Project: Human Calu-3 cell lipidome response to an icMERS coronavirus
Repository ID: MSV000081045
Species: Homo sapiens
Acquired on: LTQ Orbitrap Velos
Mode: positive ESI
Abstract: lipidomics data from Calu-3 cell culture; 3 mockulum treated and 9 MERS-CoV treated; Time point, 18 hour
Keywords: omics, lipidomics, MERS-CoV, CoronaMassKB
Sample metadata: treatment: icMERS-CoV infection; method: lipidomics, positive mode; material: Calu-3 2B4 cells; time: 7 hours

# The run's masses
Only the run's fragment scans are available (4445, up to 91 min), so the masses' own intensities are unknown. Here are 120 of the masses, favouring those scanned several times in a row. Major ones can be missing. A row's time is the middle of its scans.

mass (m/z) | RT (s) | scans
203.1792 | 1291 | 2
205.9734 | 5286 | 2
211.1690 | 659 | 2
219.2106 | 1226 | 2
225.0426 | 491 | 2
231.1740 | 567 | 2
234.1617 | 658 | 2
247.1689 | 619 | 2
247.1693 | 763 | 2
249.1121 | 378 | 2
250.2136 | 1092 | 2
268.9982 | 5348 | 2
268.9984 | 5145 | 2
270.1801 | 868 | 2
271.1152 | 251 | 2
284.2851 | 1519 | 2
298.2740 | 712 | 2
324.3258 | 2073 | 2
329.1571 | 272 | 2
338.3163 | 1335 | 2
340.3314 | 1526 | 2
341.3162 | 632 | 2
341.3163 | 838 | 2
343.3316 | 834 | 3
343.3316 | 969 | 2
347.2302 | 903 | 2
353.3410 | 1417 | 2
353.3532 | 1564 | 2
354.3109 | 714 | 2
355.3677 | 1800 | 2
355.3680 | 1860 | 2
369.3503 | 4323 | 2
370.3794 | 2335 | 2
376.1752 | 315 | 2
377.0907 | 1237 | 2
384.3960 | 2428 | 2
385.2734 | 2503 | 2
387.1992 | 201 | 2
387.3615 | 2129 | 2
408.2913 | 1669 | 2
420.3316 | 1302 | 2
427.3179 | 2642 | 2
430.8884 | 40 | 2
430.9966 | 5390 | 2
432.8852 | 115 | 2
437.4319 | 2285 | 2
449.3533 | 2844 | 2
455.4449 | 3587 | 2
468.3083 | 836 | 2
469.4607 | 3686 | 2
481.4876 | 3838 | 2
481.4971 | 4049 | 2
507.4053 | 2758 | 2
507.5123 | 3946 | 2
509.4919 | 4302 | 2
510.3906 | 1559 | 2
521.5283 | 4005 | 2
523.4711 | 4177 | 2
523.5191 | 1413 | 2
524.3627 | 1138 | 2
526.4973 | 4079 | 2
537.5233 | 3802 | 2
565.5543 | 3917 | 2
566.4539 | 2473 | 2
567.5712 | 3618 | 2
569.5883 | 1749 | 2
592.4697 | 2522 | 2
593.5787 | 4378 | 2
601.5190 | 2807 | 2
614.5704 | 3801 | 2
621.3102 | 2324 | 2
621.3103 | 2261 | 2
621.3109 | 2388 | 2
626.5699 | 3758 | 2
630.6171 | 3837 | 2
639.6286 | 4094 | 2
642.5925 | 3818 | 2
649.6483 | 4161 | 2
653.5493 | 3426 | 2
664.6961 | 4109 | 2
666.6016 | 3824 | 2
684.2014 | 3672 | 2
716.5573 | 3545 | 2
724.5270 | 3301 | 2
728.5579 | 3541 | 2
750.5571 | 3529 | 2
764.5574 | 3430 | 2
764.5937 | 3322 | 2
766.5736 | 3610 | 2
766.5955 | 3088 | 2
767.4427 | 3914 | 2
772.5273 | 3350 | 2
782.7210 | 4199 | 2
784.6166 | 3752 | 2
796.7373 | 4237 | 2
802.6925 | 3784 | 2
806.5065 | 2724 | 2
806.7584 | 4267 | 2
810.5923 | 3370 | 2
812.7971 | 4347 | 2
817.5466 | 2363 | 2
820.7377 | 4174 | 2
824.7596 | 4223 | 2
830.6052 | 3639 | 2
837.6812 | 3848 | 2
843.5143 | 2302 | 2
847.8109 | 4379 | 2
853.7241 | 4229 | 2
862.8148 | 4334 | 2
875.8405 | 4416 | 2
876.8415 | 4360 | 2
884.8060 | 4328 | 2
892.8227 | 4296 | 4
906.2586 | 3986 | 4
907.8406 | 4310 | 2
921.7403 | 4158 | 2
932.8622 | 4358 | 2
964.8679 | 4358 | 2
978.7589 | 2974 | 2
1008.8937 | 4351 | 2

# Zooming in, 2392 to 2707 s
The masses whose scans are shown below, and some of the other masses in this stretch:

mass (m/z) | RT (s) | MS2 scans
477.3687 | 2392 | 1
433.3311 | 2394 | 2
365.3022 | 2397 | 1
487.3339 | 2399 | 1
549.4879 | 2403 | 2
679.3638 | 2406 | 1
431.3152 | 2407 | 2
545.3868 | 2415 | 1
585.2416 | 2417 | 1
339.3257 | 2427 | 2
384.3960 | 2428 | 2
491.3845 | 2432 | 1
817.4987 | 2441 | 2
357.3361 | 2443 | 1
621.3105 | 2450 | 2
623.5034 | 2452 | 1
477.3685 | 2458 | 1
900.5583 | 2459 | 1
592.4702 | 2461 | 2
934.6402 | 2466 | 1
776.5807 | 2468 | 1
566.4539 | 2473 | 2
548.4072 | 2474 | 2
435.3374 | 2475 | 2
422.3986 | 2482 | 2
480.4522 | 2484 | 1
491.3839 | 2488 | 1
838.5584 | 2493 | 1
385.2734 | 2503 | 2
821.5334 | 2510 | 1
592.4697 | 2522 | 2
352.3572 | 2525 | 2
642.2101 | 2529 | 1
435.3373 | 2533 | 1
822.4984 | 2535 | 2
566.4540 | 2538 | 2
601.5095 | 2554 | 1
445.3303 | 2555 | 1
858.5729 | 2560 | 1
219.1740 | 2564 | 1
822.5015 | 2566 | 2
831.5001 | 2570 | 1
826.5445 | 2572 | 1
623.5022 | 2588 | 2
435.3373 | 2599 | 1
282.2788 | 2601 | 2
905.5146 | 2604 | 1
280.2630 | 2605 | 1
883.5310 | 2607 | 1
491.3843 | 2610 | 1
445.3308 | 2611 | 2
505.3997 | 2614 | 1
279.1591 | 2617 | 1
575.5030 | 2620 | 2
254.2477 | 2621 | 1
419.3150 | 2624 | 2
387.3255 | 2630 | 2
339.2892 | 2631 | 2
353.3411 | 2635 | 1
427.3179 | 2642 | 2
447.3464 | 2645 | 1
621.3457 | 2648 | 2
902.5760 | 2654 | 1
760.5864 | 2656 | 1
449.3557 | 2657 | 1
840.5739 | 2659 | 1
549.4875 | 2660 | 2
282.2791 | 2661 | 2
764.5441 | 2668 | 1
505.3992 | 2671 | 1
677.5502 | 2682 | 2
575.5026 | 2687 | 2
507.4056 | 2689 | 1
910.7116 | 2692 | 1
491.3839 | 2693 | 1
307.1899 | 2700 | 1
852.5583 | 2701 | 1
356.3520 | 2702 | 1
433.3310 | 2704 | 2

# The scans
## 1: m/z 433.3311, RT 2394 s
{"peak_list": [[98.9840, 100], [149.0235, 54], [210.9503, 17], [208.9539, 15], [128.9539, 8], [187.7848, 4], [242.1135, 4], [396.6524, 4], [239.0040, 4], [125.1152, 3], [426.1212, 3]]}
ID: Tentative composition C27H45O4+. This scan alone may not settle the call. Some main peaks are unassigned, so the spectrum may be mixed.

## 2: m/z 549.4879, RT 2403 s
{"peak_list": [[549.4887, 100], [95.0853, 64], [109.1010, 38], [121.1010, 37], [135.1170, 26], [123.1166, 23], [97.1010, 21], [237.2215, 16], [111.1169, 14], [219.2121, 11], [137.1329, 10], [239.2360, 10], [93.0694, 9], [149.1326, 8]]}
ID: C35H65O4+; most likely C35H66O5 as [M+H-H2O]+. No structure assigned. (p = 0.89).
Peak formulas, by exact mass:
m/z 549.4887 precursor
m/z 239.2360 C16H31O+
m/z 237.2215 C16H29O+
m/z 149.1326 C11H17+
m/z 137.1329 C10H17+
m/z 135.1170 C10H15+
m/z 123.1166 C9H15+
m/z 121.1010 C9H13+
m/z 111.1169 C8H15+
m/z 109.1010 C8H13+
m/z 97.1010 C7H13+
m/z 95.0853 C7H11+
m/z 93.0694 C7H9+

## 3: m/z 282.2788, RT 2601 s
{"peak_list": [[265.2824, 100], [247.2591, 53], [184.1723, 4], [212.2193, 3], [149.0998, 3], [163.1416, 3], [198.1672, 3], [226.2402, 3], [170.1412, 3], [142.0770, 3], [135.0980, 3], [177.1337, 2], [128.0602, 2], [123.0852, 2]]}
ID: Tentative composition C18H36NO+. Some main peaks are unassigned, so the spectrum may be mixed.

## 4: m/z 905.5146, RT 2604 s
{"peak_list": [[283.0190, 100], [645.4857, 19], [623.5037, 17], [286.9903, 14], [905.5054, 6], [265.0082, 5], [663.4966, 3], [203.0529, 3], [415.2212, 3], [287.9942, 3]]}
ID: Lipid PI 38:6 (C47H79O13P, [M+Na]+); chains and positions are not fixed. (p = 0.98).
Peak formulas, by exact mass:
m/z 905.5054 precursor
m/z 283.0190 C6H13NaO9P+
m/z 265.0082 C6H11NaO8P+

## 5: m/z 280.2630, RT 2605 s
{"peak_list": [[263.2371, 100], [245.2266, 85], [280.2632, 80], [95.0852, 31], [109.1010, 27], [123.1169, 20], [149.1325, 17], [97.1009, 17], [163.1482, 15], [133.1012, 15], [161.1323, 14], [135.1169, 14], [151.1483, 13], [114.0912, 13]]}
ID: C18H34NO+; most likely C18H33NO as [M+H]+. No structure assigned. (p = 0.88).
Peak formulas, by exact mass:
m/z 280.2632 precursor
m/z 263.2371 C18H31O+
m/z 245.2266 C18H29+
m/z 163.1482 C12H19+
m/z 151.1483 C11H19+
m/z 149.1325 C11H17+
m/z 135.1169 C10H15+
m/z 133.1012 C10H13+
m/z 123.1169 C9H15+
m/z 114.0912 C6H12NO+
m/z 109.1010 C8H13+
m/z 97.1009 C7H13+
m/z 95.0852 C7H11+

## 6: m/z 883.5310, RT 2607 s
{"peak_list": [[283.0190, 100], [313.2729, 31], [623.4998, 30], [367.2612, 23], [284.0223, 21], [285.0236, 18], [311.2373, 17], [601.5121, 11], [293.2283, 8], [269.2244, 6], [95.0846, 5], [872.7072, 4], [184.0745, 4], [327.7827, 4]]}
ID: Comes out with scan 4, and together they fit one molecule, C47H79O13P, as [M+Na]+ there and [M+H]+ here. From this scan alone: Tentatively the lipid PI 36:3 (C45H81O13P, [M+Na]+). (p = 0.56).
Peak formulas, by exact mass:
m/z 313.2729 C19H37O3+
m/z 311.2373 C22H31O+
m/z 283.0190 C6H13NaO9P+
m/z 95.0846 C7H11+

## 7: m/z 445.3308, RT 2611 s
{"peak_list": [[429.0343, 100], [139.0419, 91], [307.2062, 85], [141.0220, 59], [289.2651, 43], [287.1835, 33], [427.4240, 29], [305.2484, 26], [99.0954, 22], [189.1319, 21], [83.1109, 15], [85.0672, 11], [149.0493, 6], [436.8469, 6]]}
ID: Tentative composition C28H45O4+. This scan alone may not settle the call. Some main peaks are unassigned, so the spectrum may be mixed.

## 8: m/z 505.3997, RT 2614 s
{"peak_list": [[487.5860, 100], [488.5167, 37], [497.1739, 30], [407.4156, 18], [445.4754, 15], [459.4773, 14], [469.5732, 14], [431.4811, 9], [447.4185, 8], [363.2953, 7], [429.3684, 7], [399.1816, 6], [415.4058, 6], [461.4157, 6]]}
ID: Tentative composition C30H53N2O4+. This scan alone may not settle the call.

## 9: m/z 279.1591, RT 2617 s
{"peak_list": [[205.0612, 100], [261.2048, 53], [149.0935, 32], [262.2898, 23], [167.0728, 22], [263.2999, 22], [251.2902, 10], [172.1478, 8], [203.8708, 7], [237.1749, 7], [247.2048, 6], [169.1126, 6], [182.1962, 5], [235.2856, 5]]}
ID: Tentative composition C16H23O4+. This scan alone may not settle the call. Some main peaks are unassigned, so the spectrum may be mixed.

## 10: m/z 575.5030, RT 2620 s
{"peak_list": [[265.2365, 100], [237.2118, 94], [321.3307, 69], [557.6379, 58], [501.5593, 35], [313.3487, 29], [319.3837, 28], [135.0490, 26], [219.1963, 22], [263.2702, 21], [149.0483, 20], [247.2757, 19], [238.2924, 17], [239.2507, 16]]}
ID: Tentative composition C37H67O4+. This scan alone may not settle the call.

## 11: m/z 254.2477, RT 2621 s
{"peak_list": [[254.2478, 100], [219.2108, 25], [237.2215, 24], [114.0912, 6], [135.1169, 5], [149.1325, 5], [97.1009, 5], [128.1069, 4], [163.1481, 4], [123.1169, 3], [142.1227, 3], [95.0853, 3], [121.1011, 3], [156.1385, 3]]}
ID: Tentatively the lipid FA 16:1 amide (C16H31NO, [M+H]+). (p = 0.56).
Peak formulas, by exact mass:
m/z 254.2478 precursor
m/z 237.2215 C16H29O+
m/z 219.2108 C16H27+
m/z 156.1385 C9H18NO+
m/z 142.1227 C8H16NO+
m/z 135.1169 C10H15+
m/z 128.1069 C7H14NO+
m/z 123.1169 C9H15+
m/z 121.1011 C9H13+
m/z 114.0912 C6H12NO+
m/z 97.1009 C7H13+
m/z 95.0853 C7H11+

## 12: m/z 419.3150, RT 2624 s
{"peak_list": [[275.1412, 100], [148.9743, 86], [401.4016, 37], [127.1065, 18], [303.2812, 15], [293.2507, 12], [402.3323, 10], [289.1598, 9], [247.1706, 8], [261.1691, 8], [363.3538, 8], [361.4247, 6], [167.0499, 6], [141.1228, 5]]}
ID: The ion is C26H43O4+. This scan alone may not settle the call. Some main peaks are unassigned, so the spectrum may be mixed.

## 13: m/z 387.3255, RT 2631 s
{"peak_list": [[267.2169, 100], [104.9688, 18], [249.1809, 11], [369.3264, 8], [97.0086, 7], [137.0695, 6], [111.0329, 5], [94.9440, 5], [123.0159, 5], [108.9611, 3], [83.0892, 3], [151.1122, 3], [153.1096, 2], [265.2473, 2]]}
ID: The ion is C26H43O2+. This scan alone may not settle the call. Some main peaks are unassigned, so the spectrum may be mixed.

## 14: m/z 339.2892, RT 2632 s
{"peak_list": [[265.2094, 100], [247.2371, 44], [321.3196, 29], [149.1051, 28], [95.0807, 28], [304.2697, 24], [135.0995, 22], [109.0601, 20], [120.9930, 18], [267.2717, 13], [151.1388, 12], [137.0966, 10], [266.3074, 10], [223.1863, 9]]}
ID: The ion is C21H39O3+. This scan alone may not settle the call.

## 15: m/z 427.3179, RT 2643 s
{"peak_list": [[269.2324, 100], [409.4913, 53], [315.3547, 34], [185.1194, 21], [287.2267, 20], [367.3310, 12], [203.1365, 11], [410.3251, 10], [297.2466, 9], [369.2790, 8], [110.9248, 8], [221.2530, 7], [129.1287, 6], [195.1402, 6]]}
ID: Tentative composition C28H43O3+. The call may need more than this one scan.

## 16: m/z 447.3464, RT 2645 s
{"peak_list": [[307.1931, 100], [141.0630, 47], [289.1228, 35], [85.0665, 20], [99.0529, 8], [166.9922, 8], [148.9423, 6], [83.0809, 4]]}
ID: Tentative composition C28H47O4+. This scan alone may not settle the call. Some main peaks are unassigned, so the spectrum may be mixed.

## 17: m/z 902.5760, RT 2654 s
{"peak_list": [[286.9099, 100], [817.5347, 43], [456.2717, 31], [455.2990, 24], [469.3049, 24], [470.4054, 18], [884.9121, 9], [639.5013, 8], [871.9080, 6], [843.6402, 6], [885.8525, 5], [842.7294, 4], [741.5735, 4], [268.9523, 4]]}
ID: Tentative composition C47H85NO13P+. Another ion of the same compound would help confirm this.

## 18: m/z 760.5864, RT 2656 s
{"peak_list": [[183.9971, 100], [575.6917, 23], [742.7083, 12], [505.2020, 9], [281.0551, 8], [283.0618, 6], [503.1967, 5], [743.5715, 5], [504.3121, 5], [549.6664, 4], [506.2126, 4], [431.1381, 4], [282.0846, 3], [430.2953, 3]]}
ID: Tentative composition C42H83NO8P+. This scan alone may not settle the call. Some main peaks are unassigned, so the spectrum may be mixed.

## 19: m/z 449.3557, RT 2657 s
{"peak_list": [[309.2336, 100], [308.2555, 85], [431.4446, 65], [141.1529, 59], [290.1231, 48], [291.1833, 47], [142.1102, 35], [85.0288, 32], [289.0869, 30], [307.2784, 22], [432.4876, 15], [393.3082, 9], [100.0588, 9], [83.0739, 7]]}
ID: Fragments with one fitting formula: 85.0288 C4H5O2+.

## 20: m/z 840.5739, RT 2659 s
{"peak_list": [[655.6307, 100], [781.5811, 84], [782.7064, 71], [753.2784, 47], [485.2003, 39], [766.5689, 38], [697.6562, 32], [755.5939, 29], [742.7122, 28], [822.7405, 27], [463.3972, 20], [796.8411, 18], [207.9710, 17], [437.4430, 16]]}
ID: Tentative composition C46H83NO10P+.

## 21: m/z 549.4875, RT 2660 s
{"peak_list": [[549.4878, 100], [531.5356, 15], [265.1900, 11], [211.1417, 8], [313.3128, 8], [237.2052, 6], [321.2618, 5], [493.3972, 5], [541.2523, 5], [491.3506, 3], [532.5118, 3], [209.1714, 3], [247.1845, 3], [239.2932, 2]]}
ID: The ion is C35H65O4+. This scan alone may not settle the call.

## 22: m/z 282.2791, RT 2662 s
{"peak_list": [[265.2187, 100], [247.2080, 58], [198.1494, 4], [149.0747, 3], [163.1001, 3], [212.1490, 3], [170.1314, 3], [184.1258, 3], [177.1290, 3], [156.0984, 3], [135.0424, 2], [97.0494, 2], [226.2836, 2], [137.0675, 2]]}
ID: Tentative composition C18H36NO+. This scan alone may not settle the call. Some main peaks are unassigned, so the spectrum may be mixed.

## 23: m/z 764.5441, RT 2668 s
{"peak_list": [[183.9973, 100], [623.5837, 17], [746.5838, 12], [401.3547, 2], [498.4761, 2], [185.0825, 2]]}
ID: Tentative composition C40H79NO10P+. Another ion of the same compound would help confirm this. Some main peaks are unassigned, so the spectrum may be mixed.

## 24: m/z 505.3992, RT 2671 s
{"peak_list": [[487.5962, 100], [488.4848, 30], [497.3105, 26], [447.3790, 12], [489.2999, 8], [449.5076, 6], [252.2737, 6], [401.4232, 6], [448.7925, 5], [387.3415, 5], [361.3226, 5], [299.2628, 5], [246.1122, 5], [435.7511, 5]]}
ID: Tentative composition C30H53N2O4+. This scan alone may not settle the call.

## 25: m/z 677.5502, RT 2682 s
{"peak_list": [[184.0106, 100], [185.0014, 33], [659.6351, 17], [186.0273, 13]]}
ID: Likely inorganic or metal-containing ion. This scan alone may not settle the call. (p = 0.78)

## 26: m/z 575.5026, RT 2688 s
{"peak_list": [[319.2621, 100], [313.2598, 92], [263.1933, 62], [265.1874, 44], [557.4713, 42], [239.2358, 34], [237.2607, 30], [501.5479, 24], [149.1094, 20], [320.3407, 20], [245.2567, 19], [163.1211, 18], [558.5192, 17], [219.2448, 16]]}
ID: Tentative composition C37H67O4+.

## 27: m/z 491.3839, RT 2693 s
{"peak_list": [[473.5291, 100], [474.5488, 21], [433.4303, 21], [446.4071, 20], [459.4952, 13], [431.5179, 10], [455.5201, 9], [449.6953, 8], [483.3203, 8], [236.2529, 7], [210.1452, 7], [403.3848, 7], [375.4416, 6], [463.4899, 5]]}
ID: Tentative composition C29H51N2O4+. This scan alone may not settle the call. Some main peaks are unassigned, so the spectrum may be mixed.

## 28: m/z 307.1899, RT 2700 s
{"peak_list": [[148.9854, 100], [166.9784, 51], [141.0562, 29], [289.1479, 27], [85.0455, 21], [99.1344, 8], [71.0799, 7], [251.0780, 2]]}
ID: The ion is C18H27O4+. This scan alone may not settle the call. Some main peaks are unassigned, so the spectrum may be mixed.

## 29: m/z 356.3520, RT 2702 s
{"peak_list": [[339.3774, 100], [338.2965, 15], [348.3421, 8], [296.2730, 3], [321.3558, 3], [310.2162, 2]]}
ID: The ion is C22H46NO2+. Some main peaks are unassigned, so the spectrum may be mixed.

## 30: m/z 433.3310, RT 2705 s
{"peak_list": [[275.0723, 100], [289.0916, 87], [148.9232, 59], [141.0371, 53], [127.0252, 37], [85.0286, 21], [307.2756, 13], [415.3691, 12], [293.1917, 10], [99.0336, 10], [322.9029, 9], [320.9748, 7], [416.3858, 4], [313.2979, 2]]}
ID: Tentative composition C27H45O4+. This scan alone may not settle the call. Some main peaks are unassigned, so the spectrum may be mixed.

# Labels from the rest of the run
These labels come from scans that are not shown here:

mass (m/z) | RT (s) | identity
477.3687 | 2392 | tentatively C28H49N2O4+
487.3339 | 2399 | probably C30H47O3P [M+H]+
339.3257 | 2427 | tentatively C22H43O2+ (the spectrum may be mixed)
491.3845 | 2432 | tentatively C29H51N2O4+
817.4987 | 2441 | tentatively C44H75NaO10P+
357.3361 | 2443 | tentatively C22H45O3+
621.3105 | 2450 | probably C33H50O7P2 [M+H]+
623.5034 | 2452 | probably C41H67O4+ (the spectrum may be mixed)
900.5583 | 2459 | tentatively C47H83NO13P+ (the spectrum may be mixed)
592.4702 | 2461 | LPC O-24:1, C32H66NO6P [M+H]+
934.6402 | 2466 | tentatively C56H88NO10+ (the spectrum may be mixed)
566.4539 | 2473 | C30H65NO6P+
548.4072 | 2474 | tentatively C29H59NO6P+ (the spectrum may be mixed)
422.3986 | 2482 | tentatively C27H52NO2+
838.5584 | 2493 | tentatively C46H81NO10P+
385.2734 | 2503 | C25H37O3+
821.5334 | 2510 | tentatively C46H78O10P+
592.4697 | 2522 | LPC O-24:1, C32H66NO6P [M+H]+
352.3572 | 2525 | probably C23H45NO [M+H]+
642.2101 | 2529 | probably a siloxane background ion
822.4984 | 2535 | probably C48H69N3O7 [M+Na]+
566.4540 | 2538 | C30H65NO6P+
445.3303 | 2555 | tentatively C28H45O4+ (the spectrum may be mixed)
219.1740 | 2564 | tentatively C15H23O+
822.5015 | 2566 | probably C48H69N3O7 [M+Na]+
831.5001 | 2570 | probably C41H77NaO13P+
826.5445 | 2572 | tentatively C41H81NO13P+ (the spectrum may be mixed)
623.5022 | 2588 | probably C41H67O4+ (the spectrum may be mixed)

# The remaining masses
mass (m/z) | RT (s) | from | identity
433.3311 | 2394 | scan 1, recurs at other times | tentatively C27H45O4+ (the spectrum may be mixed) (perhaps background, or a peak's tail)
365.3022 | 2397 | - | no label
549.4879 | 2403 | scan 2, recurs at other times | probably C35H66O5 [M+H-H2O]+ (perhaps background, or a peak's tail)
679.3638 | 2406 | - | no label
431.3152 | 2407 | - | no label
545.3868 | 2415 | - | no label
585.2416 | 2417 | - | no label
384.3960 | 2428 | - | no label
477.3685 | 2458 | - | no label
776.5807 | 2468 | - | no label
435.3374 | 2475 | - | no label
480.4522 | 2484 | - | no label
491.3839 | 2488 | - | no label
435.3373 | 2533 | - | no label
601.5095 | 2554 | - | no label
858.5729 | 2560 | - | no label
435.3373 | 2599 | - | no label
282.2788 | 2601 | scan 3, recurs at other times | tentatively C18H36NO+ (the spectrum may be mixed) (perhaps background, or a peak's tail)
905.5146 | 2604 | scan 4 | PI 38:6, C47H79O13P [M+Na]+
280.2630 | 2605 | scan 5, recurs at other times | probably C18H33NO [M+H]+ (perhaps background, or a peak's tail)
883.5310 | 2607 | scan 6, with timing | tentatively PI 36:3, C45H81O13P [M+Na]+, though it may just be [M+H]+ of the molecule that gives 905.5146 (PI 38:6)
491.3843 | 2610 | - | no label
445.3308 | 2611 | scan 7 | tentatively C28H45O4+ (the spectrum may be mixed)
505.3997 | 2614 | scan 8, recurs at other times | tentatively C30H53N2O4+ (perhaps background, or a peak's tail)
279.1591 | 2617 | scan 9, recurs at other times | tentatively C16H23O4+ (the spectrum may be mixed) (perhaps background, or a peak's tail)
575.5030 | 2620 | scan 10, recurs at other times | tentatively C37H67O4+ (perhaps background, or a peak's tail)
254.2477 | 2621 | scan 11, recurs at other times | tentatively FA 16:1 amide, C16H31NO [M+H]+ (perhaps background, or a peak's tail)
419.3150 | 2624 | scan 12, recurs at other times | probably C26H43O4+ (the spectrum may be mixed) (perhaps background, or a peak's tail)
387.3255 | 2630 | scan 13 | probably C26H43O2+ (the spectrum may be mixed)
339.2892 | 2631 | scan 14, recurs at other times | probably C21H39O3+ (perhaps background, or a peak's tail)
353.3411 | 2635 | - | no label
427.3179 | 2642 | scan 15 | tentatively C28H43O3+
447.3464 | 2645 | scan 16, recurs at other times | tentatively C28H47O4+ (the spectrum may be mixed) (perhaps background, or a peak's tail)
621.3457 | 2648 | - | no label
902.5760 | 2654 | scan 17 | tentatively C47H85NO13P+
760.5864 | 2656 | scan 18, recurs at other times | tentatively C42H83NO8P+ (the spectrum may be mixed) (perhaps background, or a peak's tail)
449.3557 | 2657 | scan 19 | no label
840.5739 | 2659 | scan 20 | tentatively C46H83NO10P+
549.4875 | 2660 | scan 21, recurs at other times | probably C35H65O4+ (perhaps background, or a peak's tail)
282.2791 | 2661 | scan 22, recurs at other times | tentatively C18H36NO+ (the spectrum may be mixed) (perhaps background, or a peak's tail)
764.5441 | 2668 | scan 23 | tentatively C40H79NO10P+ (the spectrum may be mixed)
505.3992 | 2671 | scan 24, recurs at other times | tentatively C30H53N2O4+ (perhaps background, or a peak's tail)
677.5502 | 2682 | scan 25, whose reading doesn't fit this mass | no label
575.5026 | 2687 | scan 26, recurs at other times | tentatively C37H67O4+ (perhaps background, or a peak's tail)
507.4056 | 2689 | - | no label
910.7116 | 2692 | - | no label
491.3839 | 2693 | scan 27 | tentatively C29H51N2O4+ (the spectrum may be mixed)
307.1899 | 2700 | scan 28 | probably C18H27O4+ (the spectrum may be mixed)
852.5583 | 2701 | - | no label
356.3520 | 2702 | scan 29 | probably C22H46NO2+ (the spectrum may be mixed)
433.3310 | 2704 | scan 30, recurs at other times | tentatively C27H45O4+ (the spectrum may be mixed) (perhaps background, or a peak's tail)